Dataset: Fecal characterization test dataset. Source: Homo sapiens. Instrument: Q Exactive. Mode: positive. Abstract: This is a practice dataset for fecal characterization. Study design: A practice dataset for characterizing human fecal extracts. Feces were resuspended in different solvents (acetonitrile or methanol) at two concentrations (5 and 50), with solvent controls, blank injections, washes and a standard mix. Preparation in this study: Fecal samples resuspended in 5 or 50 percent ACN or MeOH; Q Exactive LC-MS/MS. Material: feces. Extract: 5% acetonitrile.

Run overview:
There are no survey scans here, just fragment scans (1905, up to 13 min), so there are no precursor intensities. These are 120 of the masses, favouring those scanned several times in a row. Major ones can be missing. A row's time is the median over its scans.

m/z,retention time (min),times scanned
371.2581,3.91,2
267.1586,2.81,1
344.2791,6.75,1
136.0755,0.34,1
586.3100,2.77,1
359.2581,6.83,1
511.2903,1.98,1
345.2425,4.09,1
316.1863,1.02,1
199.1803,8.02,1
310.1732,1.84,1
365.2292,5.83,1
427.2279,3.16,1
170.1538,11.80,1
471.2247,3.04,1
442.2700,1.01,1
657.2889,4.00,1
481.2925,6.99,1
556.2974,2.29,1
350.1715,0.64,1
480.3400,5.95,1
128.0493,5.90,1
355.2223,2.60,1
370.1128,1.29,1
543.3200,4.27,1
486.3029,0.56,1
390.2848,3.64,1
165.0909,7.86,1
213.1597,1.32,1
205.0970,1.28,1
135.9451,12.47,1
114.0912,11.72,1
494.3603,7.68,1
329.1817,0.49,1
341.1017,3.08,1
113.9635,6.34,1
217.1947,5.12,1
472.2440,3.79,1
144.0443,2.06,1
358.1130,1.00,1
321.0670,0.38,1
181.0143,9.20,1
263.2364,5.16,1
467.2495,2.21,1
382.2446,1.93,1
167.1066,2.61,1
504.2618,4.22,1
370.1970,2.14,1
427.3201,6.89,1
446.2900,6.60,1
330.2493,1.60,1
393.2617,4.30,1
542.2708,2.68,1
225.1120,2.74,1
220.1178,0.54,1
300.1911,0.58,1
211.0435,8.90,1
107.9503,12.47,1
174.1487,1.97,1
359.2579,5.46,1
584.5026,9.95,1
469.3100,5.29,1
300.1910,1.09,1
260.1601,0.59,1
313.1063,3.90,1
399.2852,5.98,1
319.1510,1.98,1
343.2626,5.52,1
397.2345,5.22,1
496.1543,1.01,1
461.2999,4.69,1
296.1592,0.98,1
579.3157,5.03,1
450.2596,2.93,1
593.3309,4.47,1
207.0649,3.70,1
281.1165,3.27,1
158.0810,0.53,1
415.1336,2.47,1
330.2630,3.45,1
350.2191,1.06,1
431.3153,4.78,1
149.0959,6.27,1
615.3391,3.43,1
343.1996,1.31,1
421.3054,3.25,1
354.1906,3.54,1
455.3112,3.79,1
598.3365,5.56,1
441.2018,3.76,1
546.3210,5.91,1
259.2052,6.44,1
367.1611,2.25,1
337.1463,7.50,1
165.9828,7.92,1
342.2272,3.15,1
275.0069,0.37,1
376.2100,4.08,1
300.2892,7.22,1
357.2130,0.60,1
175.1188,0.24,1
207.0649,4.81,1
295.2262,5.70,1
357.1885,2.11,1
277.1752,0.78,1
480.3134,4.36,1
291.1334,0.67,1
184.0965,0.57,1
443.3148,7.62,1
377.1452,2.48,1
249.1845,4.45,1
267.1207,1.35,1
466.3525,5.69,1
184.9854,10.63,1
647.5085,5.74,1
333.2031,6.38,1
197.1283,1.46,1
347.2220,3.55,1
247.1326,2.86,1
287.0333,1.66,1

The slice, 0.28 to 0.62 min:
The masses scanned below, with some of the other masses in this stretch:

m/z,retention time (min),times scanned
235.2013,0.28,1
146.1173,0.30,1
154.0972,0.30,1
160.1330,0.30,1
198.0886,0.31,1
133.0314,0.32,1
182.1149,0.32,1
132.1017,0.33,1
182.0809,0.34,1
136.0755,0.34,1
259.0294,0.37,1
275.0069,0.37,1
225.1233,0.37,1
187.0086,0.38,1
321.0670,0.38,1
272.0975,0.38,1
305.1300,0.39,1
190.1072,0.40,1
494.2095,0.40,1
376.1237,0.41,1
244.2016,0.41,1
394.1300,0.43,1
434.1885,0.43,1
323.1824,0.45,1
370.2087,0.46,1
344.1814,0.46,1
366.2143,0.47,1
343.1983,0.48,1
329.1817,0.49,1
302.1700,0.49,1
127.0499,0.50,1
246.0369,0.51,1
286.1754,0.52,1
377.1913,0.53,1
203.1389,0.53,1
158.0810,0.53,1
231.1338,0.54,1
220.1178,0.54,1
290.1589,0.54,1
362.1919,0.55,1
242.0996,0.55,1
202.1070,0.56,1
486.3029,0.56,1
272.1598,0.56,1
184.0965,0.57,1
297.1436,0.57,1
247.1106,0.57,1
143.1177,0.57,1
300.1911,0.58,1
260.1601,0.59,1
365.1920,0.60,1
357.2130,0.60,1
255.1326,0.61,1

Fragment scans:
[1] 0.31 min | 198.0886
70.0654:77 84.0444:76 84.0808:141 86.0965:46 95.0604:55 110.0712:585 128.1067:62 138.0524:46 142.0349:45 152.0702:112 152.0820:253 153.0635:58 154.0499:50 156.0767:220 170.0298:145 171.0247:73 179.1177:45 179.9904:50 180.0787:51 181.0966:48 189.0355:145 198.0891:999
The ion is C8H17KNO2+. Another ion of the same compound would help confirm this.

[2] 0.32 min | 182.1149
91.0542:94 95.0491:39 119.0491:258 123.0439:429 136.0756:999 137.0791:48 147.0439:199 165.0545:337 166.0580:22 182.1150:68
Tentative composition C8H17NNaO2+. Some main peaks are unassigned, so the spectrum may be mixed.

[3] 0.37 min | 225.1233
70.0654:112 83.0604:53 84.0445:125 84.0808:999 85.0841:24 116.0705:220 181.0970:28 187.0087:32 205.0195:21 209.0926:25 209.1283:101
Tentative composition C11H17N2O3+.
Fragment ions: 70.0654 C4H8N+ (loss of C7H9NO3); 83.0604 C4H7N2+ (loss of C7H10O3); 84.0445 C4H6NO+ (loss of C7H11NO2); 84.0808 C5H10N+ (loss of C6H7NO3); 116.0705 C5H10NO2+ (loss of C6H7NO)

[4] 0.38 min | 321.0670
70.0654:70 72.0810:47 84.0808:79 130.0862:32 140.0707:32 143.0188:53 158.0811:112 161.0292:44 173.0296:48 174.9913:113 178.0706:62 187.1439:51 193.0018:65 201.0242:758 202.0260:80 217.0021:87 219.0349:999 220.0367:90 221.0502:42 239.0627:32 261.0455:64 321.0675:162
By mass alone: 84.0808 C5H10N+, 70.0654 C4H8N+.

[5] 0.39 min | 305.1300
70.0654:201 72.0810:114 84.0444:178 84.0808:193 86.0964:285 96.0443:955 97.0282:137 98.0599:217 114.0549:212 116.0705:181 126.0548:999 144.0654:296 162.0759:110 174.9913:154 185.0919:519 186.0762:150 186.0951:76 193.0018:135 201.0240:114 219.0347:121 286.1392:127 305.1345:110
By mass alone: 162.0759 C6H12NO4+, 126.0548 C6H8NO2+, 116.0705 C5H10NO2+, 114.0549 C5H8NO2+, 98.0599 C5H8NO+, 97.0282 C5H5O2+, 96.0443 C5H6NO+, 86.0964 C5H12N+, 84.0808 C5H10N+, 84.0444 C4H6NO+, 72.0810 C4H10N+, 70.0654 C4H8N+. Possible markers: 86.0964 (leucine or isoleucine immonium), 84.0808 (lysine or pipecolate immonium), 84.0444 (glutamate or glutamine fragment).

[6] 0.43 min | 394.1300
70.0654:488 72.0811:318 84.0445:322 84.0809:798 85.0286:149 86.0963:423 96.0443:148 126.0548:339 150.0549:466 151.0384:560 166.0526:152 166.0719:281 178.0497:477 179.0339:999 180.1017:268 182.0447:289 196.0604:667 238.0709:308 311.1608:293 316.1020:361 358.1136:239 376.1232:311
By mass alone: 166.0719 C6H8N5O+, 126.0548 C6H8NO2+, 96.0443 C5H6NO+, 86.0963 C5H12N+, 85.0286 C4H5O2+, 84.0809 C5H10N+, 84.0445 C4H6NO+, 72.0811 C4H10N+, 70.0654 C4H8N+. Possible markers: 86.0963 (leucine or isoleucine immonium), 84.0809 (lysine or pipecolate immonium), 84.0445 (glutamate or glutamine fragment). Tentative formulas, best first: C13H25NNaO11+, score 0.15.

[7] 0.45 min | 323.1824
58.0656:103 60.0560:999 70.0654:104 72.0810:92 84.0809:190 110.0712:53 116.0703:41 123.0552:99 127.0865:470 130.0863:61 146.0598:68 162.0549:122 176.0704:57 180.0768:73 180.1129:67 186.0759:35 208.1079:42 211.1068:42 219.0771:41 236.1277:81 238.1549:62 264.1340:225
Tentative composition C14H23N6O3+.
Fragment ions: 58.0656 C3H8N+; 70.0654 C4H8N+; 72.0810 C4H10N+; 84.0809 C5H10N+; 110.0712 C5H8N3+; 116.0703 C5H10NO2+; 123.0552 C6H7N2O+; 127.0865 C6H11N2O+ (loss of C8H12N4O2); 130.0863 C6H12NO2+ (loss of C8H11N5O); 146.0598 C9H8NO+ (loss of C5H15N5O2); 162.0549 C9H8NO2+ (loss of C5H15N5O); 176.0704 C10H10NO2+ (loss of C4H13N5O); 180.0768 C8H10N3O2+ (loss of C6H13N3O); 180.1129 C9H14N3O+ (loss of C5H9N3O2); 208.1079 C10H14N3O2+ (loss of C4H9N3O); 211.1068 C10H15N2O3+ (loss of C4H8N4); 219.0771 C11H11N2O3+ (loss of C3H12N4); 238.1549 C12H20N3O2+ (loss of C2H3N3O); 264.1340 C13H18N3O3+ (loss of CH5N3)

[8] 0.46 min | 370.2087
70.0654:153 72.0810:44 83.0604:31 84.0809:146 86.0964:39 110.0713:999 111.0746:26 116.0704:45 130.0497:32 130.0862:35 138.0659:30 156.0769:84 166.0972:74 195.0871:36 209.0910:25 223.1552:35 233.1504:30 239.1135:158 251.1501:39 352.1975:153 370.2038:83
Likely formula C16H27N5O5 ([M+H]+, ion C16H28N5O5+).
Fragment ions: 70.0654 C4H8N+; 72.0810 C4H10N+; 84.0809 C5H10N+; 110.0713 C5H8N3+; 116.0704 C5H10NO2+; 156.0769 C6H10N3O2+; 166.0972 C8H12N3O+; 239.1135 C10H15N4O3+ (loss of C6H13NO2); 352.1975 C16H26N5O4+ (loss of H2O)

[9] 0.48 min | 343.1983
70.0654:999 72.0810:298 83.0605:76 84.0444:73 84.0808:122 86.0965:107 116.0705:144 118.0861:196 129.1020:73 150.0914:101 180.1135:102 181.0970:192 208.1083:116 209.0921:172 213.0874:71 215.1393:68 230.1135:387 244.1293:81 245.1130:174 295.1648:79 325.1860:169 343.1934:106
Tentative composition C15H27N4O5+. This scan alone may not settle the call.
Fragment ions: 70.0654 C4H8N+; 72.0810 C4H10N+; 83.0605 C4H7N2+; 84.0444 C4H6NO+; 84.0808 C5H10N+; 86.0965 C5H12N+; 116.0705 C5H10NO2+; 118.0861 C5H12NO2+; 129.1020 C6H13N2O+; 150.0914 C9H12NO+ (loss of C6H15N3O4); 180.1135 C9H14N3O+ (loss of C6H13NO4); 181.0970 C9H13N2O2+ (loss of C6H14N2O3); 208.1083 C10H14N3O2+ (loss of C5H13NO3); 209.0921 C10H13N2O3+ (loss of C5H14N2O2); 213.0874 C9H13N2O4+ (loss of C6H14N2O); 215.1393 C10H19N2O3+ (loss of C5H8N2O2); 230.1135 C9H16N3O4+ (loss of C6H11NO); 244.1293 C10H18N3O4+ (loss of C5H9NO); 245.1130 C10H17N2O5+ (loss of C5H10N2); 325.1860 C15H25N4O4+ (loss of H2O); 343.1934 C15H27N4O5+ (precursor)

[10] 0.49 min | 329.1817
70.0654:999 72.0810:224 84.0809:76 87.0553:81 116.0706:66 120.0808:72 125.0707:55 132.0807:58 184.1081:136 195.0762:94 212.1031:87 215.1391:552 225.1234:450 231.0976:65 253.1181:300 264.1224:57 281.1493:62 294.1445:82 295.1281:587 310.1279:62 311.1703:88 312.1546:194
[M+H]+ of C14H24N4O5; a weak lead is Asn-Pro-Val, CC(C)C(NC(=O)C1CCCN1C(=O)C(N)CC(N)=O)C(=O)O or something close to it.
Fragment ions: 70.0654 C4H8N+; 72.0810 C4H10N+; 84.0809 C5H10N+; 87.0553 C3H7N2O+; 116.0706 C5H10NO2+; 120.0808 C8H10N+; 125.0707 C6H9N2O+; 132.0807 C9H10N+ (loss of C5H15N3O5); 184.1081 C8H14N3O2+ (loss of C6H11NO3); 195.0762 C9H11N2O3+ (loss of C5H14N2O2); 212.1031 C9H14N3O3+ (loss of C5H11NO2); 215.1391 C10H19N2O3+ (loss of C4H6N2O2); 225.1234 C11H17N2O3+ (loss of C3H8N2O2); 231.0976 C9H15N2O5+ (loss of C5H10N2); 253.1181 C12H17N2O4+ (loss of C2H8N2O); 294.1445 C14H20N3O4+ (loss of H2O + NH3); 311.1703 C14H23N4O4+ (loss of H2O); 312.1546 C14H22N3O5+ (loss of NH3)

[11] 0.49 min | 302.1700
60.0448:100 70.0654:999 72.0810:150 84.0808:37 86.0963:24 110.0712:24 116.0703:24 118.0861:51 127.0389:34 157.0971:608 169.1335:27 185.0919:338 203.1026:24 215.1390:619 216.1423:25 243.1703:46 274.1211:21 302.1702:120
[M+H]+ of C13H23N3O5; probably Ser-Pro-Val, CC(C)C(NC(=O)C1CCCN1C(=O)C(N)CO)C(=O)O or a near isomer. Class: Carboxylic acids and derivatives.
Fragment ions: 60.0448 C2H6NO+; 70.0654 C4H8N+; 72.0810 C4H10N+; 118.0861 C5H12NO2+ (loss of C8H12N2O3); 157.0971 C7H13N2O2+ (loss of C6H11NO3); 185.0919 C8H13N2O3+ (loss of C5H11NO2); 215.1390 C10H19N2O3+ (loss of C3H5NO2); 243.1703 C12H23N2O3+ (loss of CHNO2); 302.1702 C13H24N3O5+ (precursor)

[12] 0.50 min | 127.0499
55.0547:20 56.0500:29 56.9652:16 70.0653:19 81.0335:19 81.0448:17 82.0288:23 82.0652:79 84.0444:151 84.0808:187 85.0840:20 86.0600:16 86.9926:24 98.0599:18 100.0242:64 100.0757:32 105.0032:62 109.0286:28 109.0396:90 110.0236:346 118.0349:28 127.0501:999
[M+H]+ of C5H6N2O2, probably Thymine, Cc1cnc(O)nc1O. Class: Diazines.
Ranked candidates for C5H6N2O2 [M+H]+: Thymine, Cc1cnc(O)nc1O, p=0.86; not listed, p=0.14
Fragment ions: 55.0547 C4H7+ (loss of CN2O2); 56.0500 C3H6N+ (loss of C2HNO2); 81.0448 C4H5N2+ (loss of CH2O2); 82.0288 C4H4NO+ (loss of CH3NO); 84.0444 C4H6NO+ (loss of HNCO); 109.0396 C5H5N2O+ (loss of H2O); 110.0236 C5H4NO2+ (loss of NH3); 127.0501 C5H7N2O2+ (precursor)

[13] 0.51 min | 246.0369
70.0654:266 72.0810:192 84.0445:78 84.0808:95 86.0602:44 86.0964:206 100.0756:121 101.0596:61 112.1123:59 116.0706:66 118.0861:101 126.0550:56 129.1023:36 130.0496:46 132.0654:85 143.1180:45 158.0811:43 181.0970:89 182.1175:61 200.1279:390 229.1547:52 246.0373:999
The ion is C10H9NNaO5+. Another ion of the same compound would help confirm this.

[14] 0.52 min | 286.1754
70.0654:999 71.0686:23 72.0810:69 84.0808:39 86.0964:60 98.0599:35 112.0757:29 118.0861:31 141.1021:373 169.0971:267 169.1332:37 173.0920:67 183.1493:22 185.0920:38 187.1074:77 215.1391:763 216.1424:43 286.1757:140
[M+H]+ of C13H23N3O4; a weak lead is Ala-Pro-Val, CC(N)C(=O)N1CCCC1C(=O)NC(C(=O)O)C(C)C or something close to it. Class: Carboxylic acids and derivatives.
Fragment ions: 70.0654 C4H8N+; 72.0810 C4H10N+; 86.0964 C5H12N+; 141.1021 C7H13N2O+ (loss of C6H11NO3); 169.0971 C8H13N2O2+ (loss of C5H11NO2); 173.0920 C7H13N2O3+ (loss of C6H11NO); 187.1074 C8H15N2O3+ (loss of C5H9NO); 215.1391 C10H19N2O3+ (loss of C3H5NO); 286.1757 C13H24N3O4+ (precursor)

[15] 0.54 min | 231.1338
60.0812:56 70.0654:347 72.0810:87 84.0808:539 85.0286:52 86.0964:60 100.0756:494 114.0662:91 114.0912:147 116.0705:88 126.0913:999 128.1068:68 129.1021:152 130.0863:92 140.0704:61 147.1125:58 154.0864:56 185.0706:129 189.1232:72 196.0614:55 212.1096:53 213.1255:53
[M+H]+ of C10H18N2O4, probably N,N'-Diacetyl-lysine, CC(=O)NCCCCC(NC(C)=O)C(=O)O. Class: Carboxylic acids and derivatives.
Ranked candidates for C10H18N2O4 [M+H]+: N,N'-Diacetyl-lysine, CC(=O)NCCCCC(NC(C)=O)C(=O)O, p=0.72; not listed, p=0.28
Fragment ions: 60.0812 C3H10N+ (loss of C7H9NO4); 70.0654 C4H8N+ (loss of C6H11NO4); 72.0810 C4H10N+ (loss of C6H9NO4); 84.0808 C5H10N+ (loss of C5H9NO4); 85.0286 C4H5O2+ (loss of C6H14N2O2); 86.0964 C5H12N+ (loss of C5H7NO4); 100.0756 C5H10NO+ (loss of C5H9NO3); 114.0912 C6H12NO+ (loss of C4H7NO3); 116.0705 C5H10NO2+ (loss of C5H9NO2); 126.0913 C7H12NO+ (loss of C3H7NO3); 128.1068 C7H14NO+ (loss of C3H5NO3); 129.1021 C6H13N2O+ (loss of C4H6O3); 130.0863 C6H12NO2+ (loss of C4H7NO2); 140.0704 C7H10NO2+ (loss of C3H9NO2); 147.1125 C6H15N2O2+ (loss of C4H4O2); 154.0864 C8H12NO2+ (loss of C2H7NO2); 189.1232 C8H17N2O3+ (loss of C2H2O)

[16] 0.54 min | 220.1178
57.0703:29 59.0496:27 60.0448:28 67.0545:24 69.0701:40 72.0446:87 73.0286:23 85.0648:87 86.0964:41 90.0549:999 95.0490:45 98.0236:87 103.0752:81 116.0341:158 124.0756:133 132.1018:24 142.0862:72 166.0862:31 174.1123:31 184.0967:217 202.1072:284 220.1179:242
pantothenic acid, C9H17NO5, [M+H]+, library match (level 2). SMILES CC(C)(CO)C(O)C(=O)NCCC(=O)O.
Fragment ions: 57.0703 C4H9+ (loss of C5H9NO5); 59.0496 C3H7O+ (loss of C6H11NO4); 67.0545 C5H7+ (loss of C4H11NO5); 69.0701 C5H9+ (loss of C4H9NO5); 72.0446 C3H6NO+ (loss of C6H12O4); 73.0286 C3H5O2+ (loss of C6H13NO3); 85.0648 C5H9O+ (loss of C4H9NO4); 86.0964 C5H12N+ (loss of C4H6O5); 90.0549 C3H8NO2+ (loss of C6H10O3); 95.0490 C6H7O+; 98.0236 C4H4NO2+; 103.0752 C5H11O2+ (loss of C4H7NO3); 116.0341 C4H6NO3+ (loss of C5H12O2); 124.0756 C7H10NO+; 142.0862 C7H12NO2+ (loss of C2H6O3); 166.0862 C9H12NO2+ (loss of 3 H2O); 174.1123 C8H16NO3+ (loss of CH2O2); 184.0967 C9H14NO3+ (loss of 2 H2O); 202.1072 C9H16NO4+ (loss of H2O); 220.1179 C9H18NO5+ (precursor)

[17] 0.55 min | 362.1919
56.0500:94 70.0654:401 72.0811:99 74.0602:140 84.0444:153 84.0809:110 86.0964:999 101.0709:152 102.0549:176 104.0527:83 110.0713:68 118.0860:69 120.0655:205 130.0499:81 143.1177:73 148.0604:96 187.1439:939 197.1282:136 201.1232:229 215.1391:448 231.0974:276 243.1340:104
Likely formula C15H27N3O7 ([M+H]+, ion C15H28N3O7+). Class: Polypeptides.
Ranked candidates for C15H27N3O7 [M+H]+: Leu-Glu-Thr, CC(C)CC(N)C(=O)NC(CCC(=O)O)C(=O)NC(C(=O)O)C(C)O, p=0.09; Ile-Glu-Thr, CCC(C)C(N)C(=O)NC(CCC(=O)O)C(=O)NC(C(=O)O)C(C)O, p=0.05; Leu-Thr-Glu, CC(C)CC(N)C(=O)NC(C(=O)NC(CCC(=O)O)C(=O)O)C(C)O, p=0.04; not listed, p=0.82
Fragment ions: 56.0500 C3H6N+; 70.0654 C4H8N+; 72.0811 C4H10N+; 74.0602 C3H8NO+; 84.0444 C4H6NO+; 84.0809 C5H10N+; 86.0964 C5H12N+; 101.0709 C4H9N2O+; 102.0549 C4H8NO2+; 110.0713 C5H8N3+; 118.0860 C5H12NO2+; 120.0655 C4H10NO3+; 130.0499 C5H8NO3+; 143.1177 C7H15N2O+; 148.0604 C5H10NO4+; 187.1439 C9H19N2O2+ (loss of C6H9NO5); 197.1282 C10H17N2O2+ (loss of C5H11NO5); 201.1232 C9H17N2O3+ (loss of C6H11NO4); 215.1391 C10H19N2O3+ (loss of C5H9NO4); 231.0974 C9H15N2O5+ (loss of C6H13NO2); 243.1340 C11H19N2O4+ (loss of C4H9NO3)

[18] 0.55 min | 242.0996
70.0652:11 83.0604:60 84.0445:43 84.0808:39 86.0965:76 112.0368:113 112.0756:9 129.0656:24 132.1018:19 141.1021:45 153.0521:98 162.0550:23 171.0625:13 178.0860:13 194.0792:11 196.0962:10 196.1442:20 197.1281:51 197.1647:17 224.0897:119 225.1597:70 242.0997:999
Elutes with scan 16, and the two masses fit one molecule, C9H17NO5, as [M+H]+ there and [M+Na]+ here. [M+Na]+ of C9H17NO5, probably pantothenic acid, CC(C)(CO)C(O)C(=O)NCCC(=O)O. Class: Organooxygen compounds. This scan alone may not settle the call.
Ranked candidates for C9H17NO5 [M+Na]+: pantothenic acid, CC(C)(CO)C(O)C(=O)NCCC(=O)O, p=0.71; 3-[(2,4-dihydroxy-4-methylpentanoyl)amino]propanoic acid, CC(C)(O)CC(O)C(=O)NCCC(=O)O, p=0.06; CC(C)(CO)C(O)C(=O)OCCC(N)=O, p=0.05; not listed, p=0.18
Fragment ions: 70.0652 C4H8N+ (loss of C5H9NaO5); 84.0445 C4H6NO+ (loss of C5H11NaO4); 84.0808 C5H10N+ (loss of C4H7NaO5); 86.0965 C5H12N+ (loss of C4H5NaO5); 112.0368 C3H7NNaO2+ (loss of C6H10O3); 112.0756 C6H10NO+ (loss of C3H7NaO4); 132.1018 C6H14NO2+ (loss of C3H3NaO3); 153.0521 C6H10NaO3+ (loss of C3H7NO2); 171.0625 C6H12NaO4+ (loss of C3H5NO); 194.0792 C8H13NNaO3+ (loss of CH4O2); 224.0897 C9H15NNaO4+ (loss of H2O); 242.0997 C9H17NNaO5+ (precursor)

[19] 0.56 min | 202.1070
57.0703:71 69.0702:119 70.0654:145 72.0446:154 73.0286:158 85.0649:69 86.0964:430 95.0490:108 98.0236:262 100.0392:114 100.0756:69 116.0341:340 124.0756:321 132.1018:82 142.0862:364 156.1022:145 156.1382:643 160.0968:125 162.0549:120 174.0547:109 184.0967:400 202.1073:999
Elutes with scan 16, and together they fit one molecule, C9H17NO5, as [M+H]+ there and [M+H-H2O]+ here. [M+H-H2O]+ of C9H17NO5, probably pantothenic acid, CC(C)(CO)C(O)C(=O)NCCC(=O)O. Class: Organooxygen compounds.
Ranked candidates for C9H17NO5 [M+H-H2O]+: pantothenic acid, CC(C)(CO)C(O)C(=O)NCCC(=O)O, p=0.84; not listed, p=0.16
Fragment ions: 57.0703 C4H9+ (loss of C5H7NO4); 69.0702 C5H9+ (loss of C4H7NO4); 70.0654 C4H8N+ (loss of C5H8O4); 72.0446 C3H6NO+ (loss of C6H10O3); 73.0286 C3H5O2+ (loss of C6H11NO2); 85.0649 C5H9O+ (loss of C4H7NO3); 86.0964 C5H12N+ (loss of C4H4O4); 95.0490 C6H7O+ (loss of C3H9NO3); 98.0236 C4H4NO2+ (loss of C5H12O2); 100.0392 C4H6NO2+ (loss of C5H10O2); 100.0756 C5H10NO+ (loss of C4H6O3); 116.0341 C4H6NO3+ (loss of C5H10O); 124.0756 C7H10NO+ (loss of C2H6O3); 132.1018 C6H14NO2+ (loss of C3H2O2); 142.0862 C7H12NO2+ (loss of C2H4O2); 156.1022 C8H14NO2+ (loss of CH2O2); 160.0968 C7H14NO3+ (loss of C2H2O); 184.0967 C9H14NO3+ (loss of H2O); 202.1073 C9H16NO4+ (precursor)

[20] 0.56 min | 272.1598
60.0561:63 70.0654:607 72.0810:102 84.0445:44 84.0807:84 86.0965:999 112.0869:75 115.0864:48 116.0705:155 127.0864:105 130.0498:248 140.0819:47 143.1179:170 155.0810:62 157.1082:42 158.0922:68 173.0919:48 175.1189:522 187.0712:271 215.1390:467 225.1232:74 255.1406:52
Tentative composition C12H22N3O4+.
Fragment ions: 70.0654 C4H8N+; 72.0810 C4H10N+; 84.0445 C4H6NO+ (loss of C8H16N2O3); 84.0807 C5H10N+ (loss of C7H12N2O4); 86.0965 C5H12N+ (loss of C7H10N2O4); 112.0869 C5H10N3+ (loss of C7H12O4); 115.0864 C5H11N2O+ (loss of C7H11NO3); 116.0705 C5H10NO2+ (loss of C7H12N2O2); 127.0864 C6H11N2O+ (loss of C6H11NO3); 130.0498 C5H8NO3+ (loss of C7H14N2O); 140.0819 C6H10N3O+ (loss of C6H12O3); 143.1179 C7H15N2O+ (loss of C5H7NO3); 155.0810 C7H11N2O2+ (loss of C5H11NO2); 158.0922 C6H12N3O2+ (loss of C6H10O2); 173.0919 C7H13N2O3+ (loss of C5H9NO); 187.0712 C7H11N2O4+ (loss of C5H11N); 215.1390 C10H19N2O3+ (loss of C2H3NO); 225.1232 C11H17N2O3+ (loss of CH5NO)

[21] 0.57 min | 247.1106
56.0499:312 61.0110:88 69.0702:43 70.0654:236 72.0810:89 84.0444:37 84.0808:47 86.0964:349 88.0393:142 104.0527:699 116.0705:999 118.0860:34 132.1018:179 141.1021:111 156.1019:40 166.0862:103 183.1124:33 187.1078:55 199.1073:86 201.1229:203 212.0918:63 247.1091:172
[M+H]+ of C10H18N2O3S; probably Methionylproline, CSCCC(N)C(=O)N1CCCC1C(=O)O or a near isomer. Class: Carboxylic acids and derivatives.
Fragment ions: 56.0499 C3H6N+ (loss of C7H13NO3S); 61.0110 C2H5S+ (loss of C8H14N2O3); 69.0702 C5H9+ (loss of C5H10N2O3S); 70.0654 C4H8N+ (loss of C6H11NO3S); 72.0810 C4H10N+ (loss of C6H9NO3S); 84.0808 C5H10N+ (loss of C5H9NO3S); 86.0964 C5H12N+ (loss of C5H7NO3S); 88.0393 C3H6NO2+ (loss of C7H13NOS); 104.0527 C4H10NS+ (loss of C6H9NO3); 116.0705 C5H10NO2+ (loss of C5H9NOS); 132.1018 C6H14NO2+ (loss of C4H5NOS); 141.1021 C7H13N2O+ (loss of C3H6O2S); 156.1019 C8H14NO2+ (loss of C2H5NOS); 166.0862 C9H12NO2+; 187.1078 C8H15N2O3+ (loss of C2H4S); 199.1073 C9H15N2O3+ (loss of CH4S); 201.1229 C9H17N2O3+ (loss of CH2S); 247.1091 C10H19N2O3S+ (precursor)

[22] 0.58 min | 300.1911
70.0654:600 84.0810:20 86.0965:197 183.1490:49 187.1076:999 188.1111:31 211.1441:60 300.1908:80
Likely formula C14H25N3O4 ([M+H]+, ion C14H26N3O4+). Class: Carboxylic acids and derivatives.
Ranked candidates for C14H25N3O4 [M+H]+: Ile-Pro-Ala, CCC(C)C(N)C(=O)N1CCCC1C(=O)NC(C)C(=O)O, p=0.16; Leu-Pro-Ala, CC(C)CC(N)C(=O)N1CCCC1C(=O)NC(C)C(=O)O, p=0.11; not listed, p=0.73
Fragment ions: 70.0654 C4H8N+; 86.0965 C5H12N+; 183.1490 C10H19N2O+ (loss of C4H7NO3); 187.1076 C8H15N2O3+ (loss of C6H11NO); 211.1441 C11H19N2O2+ (loss of C3H7NO2); 300.1908 C14H26N3O4+ (precursor)

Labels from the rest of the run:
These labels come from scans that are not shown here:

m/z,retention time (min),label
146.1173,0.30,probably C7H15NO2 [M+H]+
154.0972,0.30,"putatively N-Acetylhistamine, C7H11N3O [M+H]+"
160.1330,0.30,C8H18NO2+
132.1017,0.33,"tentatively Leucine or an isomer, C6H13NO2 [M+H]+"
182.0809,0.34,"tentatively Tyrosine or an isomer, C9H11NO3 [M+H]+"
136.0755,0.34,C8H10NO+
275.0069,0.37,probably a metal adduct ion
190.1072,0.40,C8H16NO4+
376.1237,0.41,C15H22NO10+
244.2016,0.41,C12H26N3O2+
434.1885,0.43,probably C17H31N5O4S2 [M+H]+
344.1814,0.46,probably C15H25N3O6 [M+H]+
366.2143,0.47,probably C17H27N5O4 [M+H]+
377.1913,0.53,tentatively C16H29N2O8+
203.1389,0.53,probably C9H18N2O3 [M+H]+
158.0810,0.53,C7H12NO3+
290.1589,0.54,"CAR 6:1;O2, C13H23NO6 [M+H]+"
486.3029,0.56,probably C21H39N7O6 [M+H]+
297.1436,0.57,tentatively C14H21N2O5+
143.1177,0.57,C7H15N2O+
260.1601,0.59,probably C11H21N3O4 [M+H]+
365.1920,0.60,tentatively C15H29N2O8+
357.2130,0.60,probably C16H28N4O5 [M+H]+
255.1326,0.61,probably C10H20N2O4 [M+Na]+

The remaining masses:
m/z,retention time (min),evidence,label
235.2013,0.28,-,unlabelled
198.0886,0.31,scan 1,probably C8H17KNO2+
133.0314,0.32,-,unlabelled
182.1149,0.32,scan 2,tentatively C8H17NNaO2+ (the spectrum may be mixed)
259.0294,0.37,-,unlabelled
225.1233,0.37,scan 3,tentatively C11H17N2O3+
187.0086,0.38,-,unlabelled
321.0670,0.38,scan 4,unlabelled
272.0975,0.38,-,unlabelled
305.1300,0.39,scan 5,unlabelled
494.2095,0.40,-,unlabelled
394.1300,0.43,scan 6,unlabelled
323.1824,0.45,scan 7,tentatively C14H23N6O3+
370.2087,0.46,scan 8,probably C16H27N5O5 [M+H]+
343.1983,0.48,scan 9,tentatively C15H27N4O5+
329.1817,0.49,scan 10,"tentatively Asn-Pro-Val or an isomer, C14H24N4O5 [M+H]+"
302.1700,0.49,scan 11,"likely Ser-Pro-Val or an isomer, C13H23N3O5 [M+H]+"
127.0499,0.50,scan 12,"likely Thymine, C5H6N2O2 [M+H]+"
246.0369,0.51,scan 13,probably C10H9NNaO5+
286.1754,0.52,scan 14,"tentatively Ala-Pro-Val or an isomer, C13H23N3O4 [M+H]+"
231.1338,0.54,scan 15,"likely N,N'-Diacetyl-lysine, C10H18N2O4 [M+H]+"
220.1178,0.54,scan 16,"putatively pantothenic acid, C9H17NO5 [M+H]+"
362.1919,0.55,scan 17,probably C15H27N3O7 [M+H]+
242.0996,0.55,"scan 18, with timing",probably [M+Na]+ of the molecule that gives 220.1178 (putatively pantothenic acid)
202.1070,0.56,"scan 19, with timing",probably [M+H-H2O]+ of the molecule that gives 220.1178 (putatively pantothenic acid)
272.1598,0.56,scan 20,tentatively C12H22N3O4+
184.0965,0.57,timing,probably [M+H-2H2O]+ of the molecule that gives 220.1178 (putatively pantothenic acid)
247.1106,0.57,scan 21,"likely Methionylproline or an isomer, C10H18N2O3S [M+H]+"
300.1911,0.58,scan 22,probably C14H25N3O4 [M+H]+

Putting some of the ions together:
- At 0.54 min, 4 masses probably come from one molecule, putatively pantothenic acid (C9H17NO5): 220.1178 [M+H]+, 242.0996 [M+Na]+, 202.1070 [M+H-H2O]+ and 184.0965 [M+H-2H2O]+.